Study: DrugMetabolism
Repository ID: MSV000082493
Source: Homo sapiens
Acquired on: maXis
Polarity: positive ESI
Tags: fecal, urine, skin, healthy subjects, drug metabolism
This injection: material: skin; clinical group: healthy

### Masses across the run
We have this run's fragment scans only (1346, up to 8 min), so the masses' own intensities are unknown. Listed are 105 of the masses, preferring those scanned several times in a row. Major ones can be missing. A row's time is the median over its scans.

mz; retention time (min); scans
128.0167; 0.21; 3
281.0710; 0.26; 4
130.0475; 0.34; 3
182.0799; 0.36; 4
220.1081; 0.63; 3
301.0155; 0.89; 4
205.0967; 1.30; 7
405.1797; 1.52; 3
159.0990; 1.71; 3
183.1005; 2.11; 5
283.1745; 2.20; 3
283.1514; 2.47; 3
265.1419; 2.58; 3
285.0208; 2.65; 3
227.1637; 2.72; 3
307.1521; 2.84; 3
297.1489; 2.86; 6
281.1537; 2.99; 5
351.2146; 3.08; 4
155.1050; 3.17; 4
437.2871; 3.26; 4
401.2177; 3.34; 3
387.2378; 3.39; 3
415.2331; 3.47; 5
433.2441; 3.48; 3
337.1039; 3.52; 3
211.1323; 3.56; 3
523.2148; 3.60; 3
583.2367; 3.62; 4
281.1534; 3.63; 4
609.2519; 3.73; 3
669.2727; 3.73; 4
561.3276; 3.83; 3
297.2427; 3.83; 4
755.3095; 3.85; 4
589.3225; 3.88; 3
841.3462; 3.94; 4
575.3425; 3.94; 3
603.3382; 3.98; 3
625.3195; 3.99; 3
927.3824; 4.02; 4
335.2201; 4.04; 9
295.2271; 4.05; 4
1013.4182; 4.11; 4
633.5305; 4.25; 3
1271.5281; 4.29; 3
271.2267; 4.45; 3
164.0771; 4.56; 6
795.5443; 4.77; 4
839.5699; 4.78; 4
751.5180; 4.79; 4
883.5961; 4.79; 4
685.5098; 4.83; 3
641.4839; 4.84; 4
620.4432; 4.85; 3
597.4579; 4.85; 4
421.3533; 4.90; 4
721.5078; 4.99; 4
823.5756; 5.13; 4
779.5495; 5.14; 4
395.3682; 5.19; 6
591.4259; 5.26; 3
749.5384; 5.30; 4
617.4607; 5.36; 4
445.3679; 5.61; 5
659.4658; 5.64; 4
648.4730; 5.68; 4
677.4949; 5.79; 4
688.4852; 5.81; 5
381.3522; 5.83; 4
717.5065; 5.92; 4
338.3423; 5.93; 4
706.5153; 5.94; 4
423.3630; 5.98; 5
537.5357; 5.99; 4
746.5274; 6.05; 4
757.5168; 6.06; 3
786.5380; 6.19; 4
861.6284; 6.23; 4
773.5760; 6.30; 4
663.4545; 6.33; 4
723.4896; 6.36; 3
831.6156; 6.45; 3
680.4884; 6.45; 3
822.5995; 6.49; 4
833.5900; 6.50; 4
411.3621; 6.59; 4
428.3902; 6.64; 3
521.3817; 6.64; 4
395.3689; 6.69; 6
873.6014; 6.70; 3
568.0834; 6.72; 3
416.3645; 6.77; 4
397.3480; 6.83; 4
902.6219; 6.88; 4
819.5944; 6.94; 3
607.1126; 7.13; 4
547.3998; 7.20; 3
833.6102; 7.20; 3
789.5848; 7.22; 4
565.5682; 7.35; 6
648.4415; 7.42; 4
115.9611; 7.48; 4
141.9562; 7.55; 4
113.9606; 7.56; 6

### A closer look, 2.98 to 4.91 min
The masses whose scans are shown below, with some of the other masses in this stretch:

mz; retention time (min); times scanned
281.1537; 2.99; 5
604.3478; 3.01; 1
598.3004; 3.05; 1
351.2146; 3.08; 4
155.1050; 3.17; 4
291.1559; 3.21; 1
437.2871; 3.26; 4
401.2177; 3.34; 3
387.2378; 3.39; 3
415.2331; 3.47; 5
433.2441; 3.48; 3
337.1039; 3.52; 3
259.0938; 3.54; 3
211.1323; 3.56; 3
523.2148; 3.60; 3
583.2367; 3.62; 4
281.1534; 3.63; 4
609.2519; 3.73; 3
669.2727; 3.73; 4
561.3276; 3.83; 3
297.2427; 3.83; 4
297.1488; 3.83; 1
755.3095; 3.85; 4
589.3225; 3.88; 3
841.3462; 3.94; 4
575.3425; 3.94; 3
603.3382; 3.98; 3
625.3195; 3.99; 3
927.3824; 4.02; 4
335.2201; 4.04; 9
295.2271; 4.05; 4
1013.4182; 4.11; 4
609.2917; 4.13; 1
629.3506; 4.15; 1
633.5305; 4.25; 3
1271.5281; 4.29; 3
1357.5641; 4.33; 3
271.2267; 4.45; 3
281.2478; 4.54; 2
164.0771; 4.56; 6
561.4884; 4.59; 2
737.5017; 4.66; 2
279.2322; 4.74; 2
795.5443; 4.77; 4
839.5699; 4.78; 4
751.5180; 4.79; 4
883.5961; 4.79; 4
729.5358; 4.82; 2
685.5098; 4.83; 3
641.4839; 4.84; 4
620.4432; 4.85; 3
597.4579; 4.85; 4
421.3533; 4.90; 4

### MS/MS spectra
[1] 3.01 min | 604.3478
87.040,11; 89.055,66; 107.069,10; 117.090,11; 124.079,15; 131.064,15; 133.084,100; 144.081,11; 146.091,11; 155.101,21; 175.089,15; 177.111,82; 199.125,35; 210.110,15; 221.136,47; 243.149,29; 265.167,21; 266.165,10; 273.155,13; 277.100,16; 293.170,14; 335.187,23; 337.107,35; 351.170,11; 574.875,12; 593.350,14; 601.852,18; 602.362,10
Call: Fragments with one fitting formula: 144.081 C10H10N+, 107.069 C4H11O3+. Formula: undetermined. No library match.

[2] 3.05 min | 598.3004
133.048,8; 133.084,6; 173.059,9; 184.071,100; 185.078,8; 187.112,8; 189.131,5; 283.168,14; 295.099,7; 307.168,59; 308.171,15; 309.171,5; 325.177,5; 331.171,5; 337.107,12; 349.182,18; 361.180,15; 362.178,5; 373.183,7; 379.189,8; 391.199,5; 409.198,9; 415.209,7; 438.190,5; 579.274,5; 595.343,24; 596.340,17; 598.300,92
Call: Ranked ion formulas (unconfirmed): C33H44NO9+, score 0.18. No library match.

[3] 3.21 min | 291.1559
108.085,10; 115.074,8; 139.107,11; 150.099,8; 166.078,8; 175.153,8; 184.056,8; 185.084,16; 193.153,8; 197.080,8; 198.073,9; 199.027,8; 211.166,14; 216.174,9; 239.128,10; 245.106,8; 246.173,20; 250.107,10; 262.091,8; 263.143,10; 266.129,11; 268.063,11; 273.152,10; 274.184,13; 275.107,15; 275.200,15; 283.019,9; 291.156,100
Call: Best ion formula, uncertain: C15H24NaO4+. Another ion of the same compound would help confirm this.

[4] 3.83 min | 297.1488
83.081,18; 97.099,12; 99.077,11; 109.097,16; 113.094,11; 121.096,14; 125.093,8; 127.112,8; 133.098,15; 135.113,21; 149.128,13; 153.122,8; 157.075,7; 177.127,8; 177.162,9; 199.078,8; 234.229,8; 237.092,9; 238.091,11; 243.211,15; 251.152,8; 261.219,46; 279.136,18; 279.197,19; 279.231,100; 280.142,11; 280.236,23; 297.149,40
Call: Best ion formula, uncertain: C19H21O3+. This scan alone may not settle the call. Much of the strong signal is not assigned to this ion.

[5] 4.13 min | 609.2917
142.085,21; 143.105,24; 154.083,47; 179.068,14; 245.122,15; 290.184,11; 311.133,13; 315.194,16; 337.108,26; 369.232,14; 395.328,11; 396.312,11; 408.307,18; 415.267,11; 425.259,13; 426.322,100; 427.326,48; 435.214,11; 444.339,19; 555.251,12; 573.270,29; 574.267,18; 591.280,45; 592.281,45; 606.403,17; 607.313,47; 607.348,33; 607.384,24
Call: Neutral losses: H2O to 591.280, 2 H2O to 573.270. Formula: undetermined. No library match.

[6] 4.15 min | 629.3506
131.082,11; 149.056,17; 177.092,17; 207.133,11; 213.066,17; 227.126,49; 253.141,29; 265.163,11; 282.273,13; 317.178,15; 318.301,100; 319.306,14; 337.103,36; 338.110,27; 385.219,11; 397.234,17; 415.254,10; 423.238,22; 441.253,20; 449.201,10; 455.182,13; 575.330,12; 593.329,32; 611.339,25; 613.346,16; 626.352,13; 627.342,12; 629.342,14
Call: Neutral losses: H2O to 611.339, 2 H2O to 593.329. Ranked ion formulas (unconfirmed): C37H46FN4O4+, score 0.79. The first would be C37H45FN4O4 as [M+H]+. Assuming C37H46FN4O4+: fragments: 611.339 C37H44FN4O3+, 593.329 C37H42FN4O2+, 449.201 C25H26FN4O3+, 265.163 C13H21N4O2+, 207.133 C8H19N2O4+, 149.056 C4H9N2O4+, 131.082 C5H11N2O2+. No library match.

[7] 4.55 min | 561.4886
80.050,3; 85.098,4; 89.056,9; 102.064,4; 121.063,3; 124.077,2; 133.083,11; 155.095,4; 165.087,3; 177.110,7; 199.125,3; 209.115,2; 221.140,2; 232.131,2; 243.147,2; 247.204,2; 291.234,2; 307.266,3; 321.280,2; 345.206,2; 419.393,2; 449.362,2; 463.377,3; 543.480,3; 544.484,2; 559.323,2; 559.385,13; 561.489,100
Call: Best ion formula, uncertain: C36H65O4+. This scan alone may not settle the call.

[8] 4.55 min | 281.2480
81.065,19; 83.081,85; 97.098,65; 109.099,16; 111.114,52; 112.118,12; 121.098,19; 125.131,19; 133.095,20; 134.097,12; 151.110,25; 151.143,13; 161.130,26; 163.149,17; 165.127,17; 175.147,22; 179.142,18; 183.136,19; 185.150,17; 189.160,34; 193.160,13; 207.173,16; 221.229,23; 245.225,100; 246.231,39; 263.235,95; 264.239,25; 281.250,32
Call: Ion formula C18H33O2+; adduct and structure open. This scan alone may not settle the call. Much of the strong signal is not assigned to this ion.

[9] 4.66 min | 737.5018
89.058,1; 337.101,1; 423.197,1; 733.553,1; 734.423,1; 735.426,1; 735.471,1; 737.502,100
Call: Best ion formula, uncertain: C36H74NaO13+. This scan alone may not settle the call.

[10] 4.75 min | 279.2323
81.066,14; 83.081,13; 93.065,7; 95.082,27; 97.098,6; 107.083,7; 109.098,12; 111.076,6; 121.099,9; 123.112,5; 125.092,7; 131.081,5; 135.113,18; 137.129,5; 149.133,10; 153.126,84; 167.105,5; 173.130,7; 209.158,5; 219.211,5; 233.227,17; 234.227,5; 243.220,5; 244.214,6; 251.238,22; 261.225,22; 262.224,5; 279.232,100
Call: Ion formula C18H31O2+; adduct and structure open. This scan alone may not settle the call.
Peak formulas, by exact mass: 121.099 = C9H13+; 149.133 = C11H17+; 153.126 = C10H17O+; 167.105 = C10H15O2+; 219.211 = C16H27+ (loss of C2H4O2); 233.227 = C17H29+ (loss of CH2O2); 251.238 = C17H31O+ (loss of CO); 279.232 = C18H31O2+ precursor

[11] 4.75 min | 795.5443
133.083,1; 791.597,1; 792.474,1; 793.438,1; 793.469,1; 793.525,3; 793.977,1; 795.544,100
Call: Best ion formula, uncertain: C39H80NaO14+. Another ion of the same compound would help confirm this.

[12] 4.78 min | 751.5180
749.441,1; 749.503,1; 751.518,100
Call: Ion formula C37H76NaO13+; adduct and structure open. Another ion of the same compound would help confirm this.

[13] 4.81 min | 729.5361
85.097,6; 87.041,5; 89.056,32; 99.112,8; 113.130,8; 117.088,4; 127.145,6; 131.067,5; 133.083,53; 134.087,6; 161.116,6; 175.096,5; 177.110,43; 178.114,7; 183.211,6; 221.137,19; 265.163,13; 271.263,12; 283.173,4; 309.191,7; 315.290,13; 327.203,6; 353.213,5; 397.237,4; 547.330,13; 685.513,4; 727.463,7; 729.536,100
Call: Ion formula C37H77O13+; adduct and structure open. Likely class: Organooxygen compounds.
Peak formulas, by exact mass: 161.116 = C8H17O3+; 175.096 = C8H15O4+; 177.110 = C8H17O4+; 183.211 = C13H27+; 221.137 = C10H21O5+; 265.163 = C12H25O6+; 271.263 = C17H35O2+; 283.173 = C12H27O7+; 309.191 = C14H29O7+; 315.290 = C19H39O3+; 327.203 = C14H31O8+; 397.237 = C25H33O4+; 547.330 = C24H51O13+; 685.513 = C35H73O12+ (loss of C2H4O); 729.536 = C37H77O13+ precursor

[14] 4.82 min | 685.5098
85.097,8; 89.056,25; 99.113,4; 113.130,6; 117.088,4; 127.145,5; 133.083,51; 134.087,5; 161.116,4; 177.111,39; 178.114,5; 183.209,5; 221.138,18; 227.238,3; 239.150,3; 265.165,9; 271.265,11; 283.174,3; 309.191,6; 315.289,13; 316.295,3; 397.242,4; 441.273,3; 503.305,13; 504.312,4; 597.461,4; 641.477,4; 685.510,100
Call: Ion formula C35H73O12+; adduct and structure open. Likely class: Organooxygen compounds.
Peak formulas, by exact mass: 161.116 = C8H17O3+; 177.111 = C8H17O4+; 183.209 = C13H27+; 221.138 = C10H21O5+; 227.238 = C15H31O+; 265.165 = C12H25O6+; 271.265 = C17H35O2+; 283.174 = C12H27O7+; 309.191 = C14H29O7+; 315.289 = C19H39O3+; 397.242 = C18H37O9+; 503.305 = C22H47O12+; 597.461 = C31H65O10+ (loss of C4H8O2); 641.477 = C33H69O11+ (loss of C2H4O); 685.510 = C35H73O12+ precursor

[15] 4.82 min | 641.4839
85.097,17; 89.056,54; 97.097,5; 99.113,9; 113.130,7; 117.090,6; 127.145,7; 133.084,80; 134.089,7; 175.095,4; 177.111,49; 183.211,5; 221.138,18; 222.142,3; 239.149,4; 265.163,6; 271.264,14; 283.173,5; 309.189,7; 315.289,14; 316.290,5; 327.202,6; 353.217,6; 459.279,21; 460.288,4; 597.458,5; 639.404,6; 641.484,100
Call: [M+H]+ of C33H68O11; a weak lead is C13-Alcohol-10-ethoxylate, CCCCCCCCCCCCCOCCOCCOCCOCCOCCOCCOCCOCCOCCOCCO or something close to it. Likely class: Organooxygen compounds.
Structure candidates for C33H68O11 [M+H]+, most likely first: C13-Alcohol-10-ethoxylate, CCCCCCCCCCCCCOCCOCCOCCOCCOCCOCCOCCOCCOCCOCCO (0.34); CC(C)CCCCCCCCCCOCCOCCOCCOCCOCCOCCOCCOCCOCCOCCO (0.03); none of these (0.63)
Peak formulas, by exact mass: 117.090 = C6H13O2+; 133.084 = C6H13O3+; 175.095 = C8H15O4+; 177.111 = C8H17O4+; 183.211 = C13H27+; 221.138 = C10H21O5+; 239.149 = C10H23O6+; 265.163 = C12H25O6+; 271.264 = C17H35O2+; 283.173 = C12H27O7+; 309.189 = C14H29O7+; 315.289 = C19H39O3+; 327.202 = C14H31O8+; 353.217 = C16H33O8+; 459.279 = C20H43O11+; 597.458 = C31H65O10+ (loss of C2H4O); 641.484 = C33H69O11+ precursor

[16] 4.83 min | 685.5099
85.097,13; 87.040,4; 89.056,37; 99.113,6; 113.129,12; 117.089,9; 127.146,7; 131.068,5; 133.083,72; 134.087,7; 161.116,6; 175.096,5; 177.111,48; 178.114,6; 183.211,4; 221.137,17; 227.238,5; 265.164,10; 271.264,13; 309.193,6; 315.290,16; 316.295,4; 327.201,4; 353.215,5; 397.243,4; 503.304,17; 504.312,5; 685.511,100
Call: Best ion formula, uncertain: C35H73O12+. This scan alone may not settle the call.

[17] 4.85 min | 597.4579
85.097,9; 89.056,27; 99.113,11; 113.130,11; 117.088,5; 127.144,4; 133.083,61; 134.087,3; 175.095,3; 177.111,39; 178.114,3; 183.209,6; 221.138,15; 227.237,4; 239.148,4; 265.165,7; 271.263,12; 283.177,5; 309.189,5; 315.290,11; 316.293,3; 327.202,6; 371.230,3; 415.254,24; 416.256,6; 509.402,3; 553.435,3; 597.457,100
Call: C31H65O10+; most likely C31H64O10 as [M+H]+. No structure assigned.

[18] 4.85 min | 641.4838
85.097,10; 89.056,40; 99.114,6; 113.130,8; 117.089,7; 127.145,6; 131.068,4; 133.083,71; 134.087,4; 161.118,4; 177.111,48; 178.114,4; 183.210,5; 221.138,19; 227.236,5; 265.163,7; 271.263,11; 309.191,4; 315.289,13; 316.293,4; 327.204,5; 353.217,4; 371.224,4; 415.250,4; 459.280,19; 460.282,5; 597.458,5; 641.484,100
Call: Ion formula C33H69O11+; adduct and structure open.

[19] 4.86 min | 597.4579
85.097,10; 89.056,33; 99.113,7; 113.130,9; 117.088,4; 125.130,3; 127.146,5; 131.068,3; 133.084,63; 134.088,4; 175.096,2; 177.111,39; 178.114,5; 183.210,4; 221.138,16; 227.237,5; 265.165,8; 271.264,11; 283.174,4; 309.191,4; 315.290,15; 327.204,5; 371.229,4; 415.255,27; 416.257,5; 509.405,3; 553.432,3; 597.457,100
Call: C31H65O10+; most likely C31H64O10 as [M+H]+. No structure assigned. Likely class: Organooxygen compounds.
Structure candidates for C31H64O10 [M+H]+, most likely first: CCCCCCCCCCCCCOCCOCCOCCOCCOCCOCCOCCOCCOCCO (0.35); CCCCCCCCCCC(C)COCCOCCOCCOCCOCCOCCOCCOCCOCCO (0.04); CC(C)CCCCCCCCCCOCCOCCOCCOCCOCCOCCOCCOCCOCCO (0.04); CCCCCCCC(CCCCC)OCCOCCOCCOCCOCCOCCOCCOCCOCCO (0.03); none of these (0.54)
Peak formulas, by exact mass: 133.084 = C6H13O3+; 177.111 = C8H17O4+; 183.210 = C13H27+; 221.138 = C10H21O5+; 227.237 = C15H31O+; 265.165 = C12H25O6+; 271.264 = C17H35O2+; 283.174 = C12H27O7+; 309.191 = C14H29O7+; 315.290 = C19H39O3+; 371.229 = C16H35O9+; 415.255 = C18H39O10+; 509.405 = C27H57O8+ (loss of C4H8O2); 553.432 = C29H61O9+ (loss of C2H4O); 597.457 = C31H65O10+ precursor

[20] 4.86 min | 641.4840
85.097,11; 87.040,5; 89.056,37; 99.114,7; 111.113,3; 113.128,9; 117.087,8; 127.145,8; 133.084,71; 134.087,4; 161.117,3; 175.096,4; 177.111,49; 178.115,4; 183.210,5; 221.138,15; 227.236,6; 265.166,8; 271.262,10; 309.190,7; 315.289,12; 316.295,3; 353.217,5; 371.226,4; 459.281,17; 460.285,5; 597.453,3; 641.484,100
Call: [M+H]+ of C33H68O11; a weak lead is C13-Alcohol-10-ethoxylate, CCCCCCCCCCCCCOCCOCCOCCOCCOCCOCCOCCOCCOCCOCCO or something close to it. Likely class: Organooxygen compounds.
Structure candidates for C33H68O11 [M+H]+, most likely first: C13-Alcohol-10-ethoxylate, CCCCCCCCCCCCCOCCOCCOCCOCCOCCOCCOCCOCCOCCOCCO (0.34); CC(C)CCCCCCCCCCOCCOCCOCCOCCOCCOCCOCCOCCOCCOCCO (0.03); none of these (0.63)
Peak formulas, by exact mass: 133.084 = C6H13O3+; 161.117 = C8H17O3+; 175.096 = C8H15O4+; 177.111 = C8H17O4+; 183.210 = C13H27+; 221.138 = C10H21O5+; 227.236 = C15H31O+; 265.166 = C12H25O6+; 271.262 = C17H35O2+; 309.190 = C14H29O7+; 315.289 = C19H39O3+; 353.217 = C16H33O8+; 371.226 = C16H35O9+; 459.281 = C20H43O11+; 597.453 = C31H65O10+ (loss of C2H4O); 641.484 = C33H69O11+ precursor

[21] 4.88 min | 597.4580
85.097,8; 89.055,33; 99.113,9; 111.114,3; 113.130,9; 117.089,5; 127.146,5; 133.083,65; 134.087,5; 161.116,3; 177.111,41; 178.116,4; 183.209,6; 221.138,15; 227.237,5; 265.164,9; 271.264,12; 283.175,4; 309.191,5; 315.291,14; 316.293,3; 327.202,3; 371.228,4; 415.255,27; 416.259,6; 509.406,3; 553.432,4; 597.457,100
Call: C31H65O10+; most likely C31H64O10 as [M+H]+. No structure assigned.

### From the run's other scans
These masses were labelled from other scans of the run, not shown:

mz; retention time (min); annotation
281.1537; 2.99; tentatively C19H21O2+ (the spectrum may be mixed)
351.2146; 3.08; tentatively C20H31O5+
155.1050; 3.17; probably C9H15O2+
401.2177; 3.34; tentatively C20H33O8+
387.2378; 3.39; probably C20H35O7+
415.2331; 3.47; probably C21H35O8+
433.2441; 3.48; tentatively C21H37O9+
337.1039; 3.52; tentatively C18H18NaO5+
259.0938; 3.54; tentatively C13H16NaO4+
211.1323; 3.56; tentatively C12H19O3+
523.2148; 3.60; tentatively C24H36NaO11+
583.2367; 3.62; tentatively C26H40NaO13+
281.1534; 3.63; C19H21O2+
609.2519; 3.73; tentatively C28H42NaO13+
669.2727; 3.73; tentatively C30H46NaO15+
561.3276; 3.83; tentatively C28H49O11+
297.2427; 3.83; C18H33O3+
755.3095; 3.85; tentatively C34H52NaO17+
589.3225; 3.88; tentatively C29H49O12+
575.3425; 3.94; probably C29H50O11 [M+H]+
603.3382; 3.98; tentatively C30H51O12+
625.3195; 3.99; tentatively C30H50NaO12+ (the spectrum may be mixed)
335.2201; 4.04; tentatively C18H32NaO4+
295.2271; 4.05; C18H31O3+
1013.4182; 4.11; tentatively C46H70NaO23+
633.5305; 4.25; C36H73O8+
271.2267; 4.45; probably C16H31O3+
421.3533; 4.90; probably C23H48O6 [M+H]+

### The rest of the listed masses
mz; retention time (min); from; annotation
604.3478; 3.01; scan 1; unknown
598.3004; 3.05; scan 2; unknown
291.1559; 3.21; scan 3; tentatively C15H24NaO4+
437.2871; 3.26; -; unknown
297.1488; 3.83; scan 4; tentatively C19H21O3+ (the spectrum may be mixed)
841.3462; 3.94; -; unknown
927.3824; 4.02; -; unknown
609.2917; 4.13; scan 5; unknown
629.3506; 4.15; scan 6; unknown
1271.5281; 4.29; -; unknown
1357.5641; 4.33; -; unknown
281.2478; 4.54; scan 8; probably C18H33O2+ (the spectrum may be mixed)
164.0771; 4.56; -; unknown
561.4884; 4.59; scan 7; tentatively C36H65O4+
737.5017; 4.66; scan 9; tentatively C36H74NaO13+
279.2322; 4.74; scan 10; probably C18H31O2+
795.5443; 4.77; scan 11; tentatively C39H80NaO14+
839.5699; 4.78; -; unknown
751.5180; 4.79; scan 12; probably C37H76NaO13+
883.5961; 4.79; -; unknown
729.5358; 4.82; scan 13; C37H77O13+
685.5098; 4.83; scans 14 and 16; C35H73O12+
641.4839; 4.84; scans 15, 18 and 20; tentatively C13-Alcohol-10-ethoxylate or an isomer, C33H68O11 [M+H]+, usually a lab contaminant
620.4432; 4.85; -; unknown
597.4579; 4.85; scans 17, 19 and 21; probably C31H64O10 [M+H]+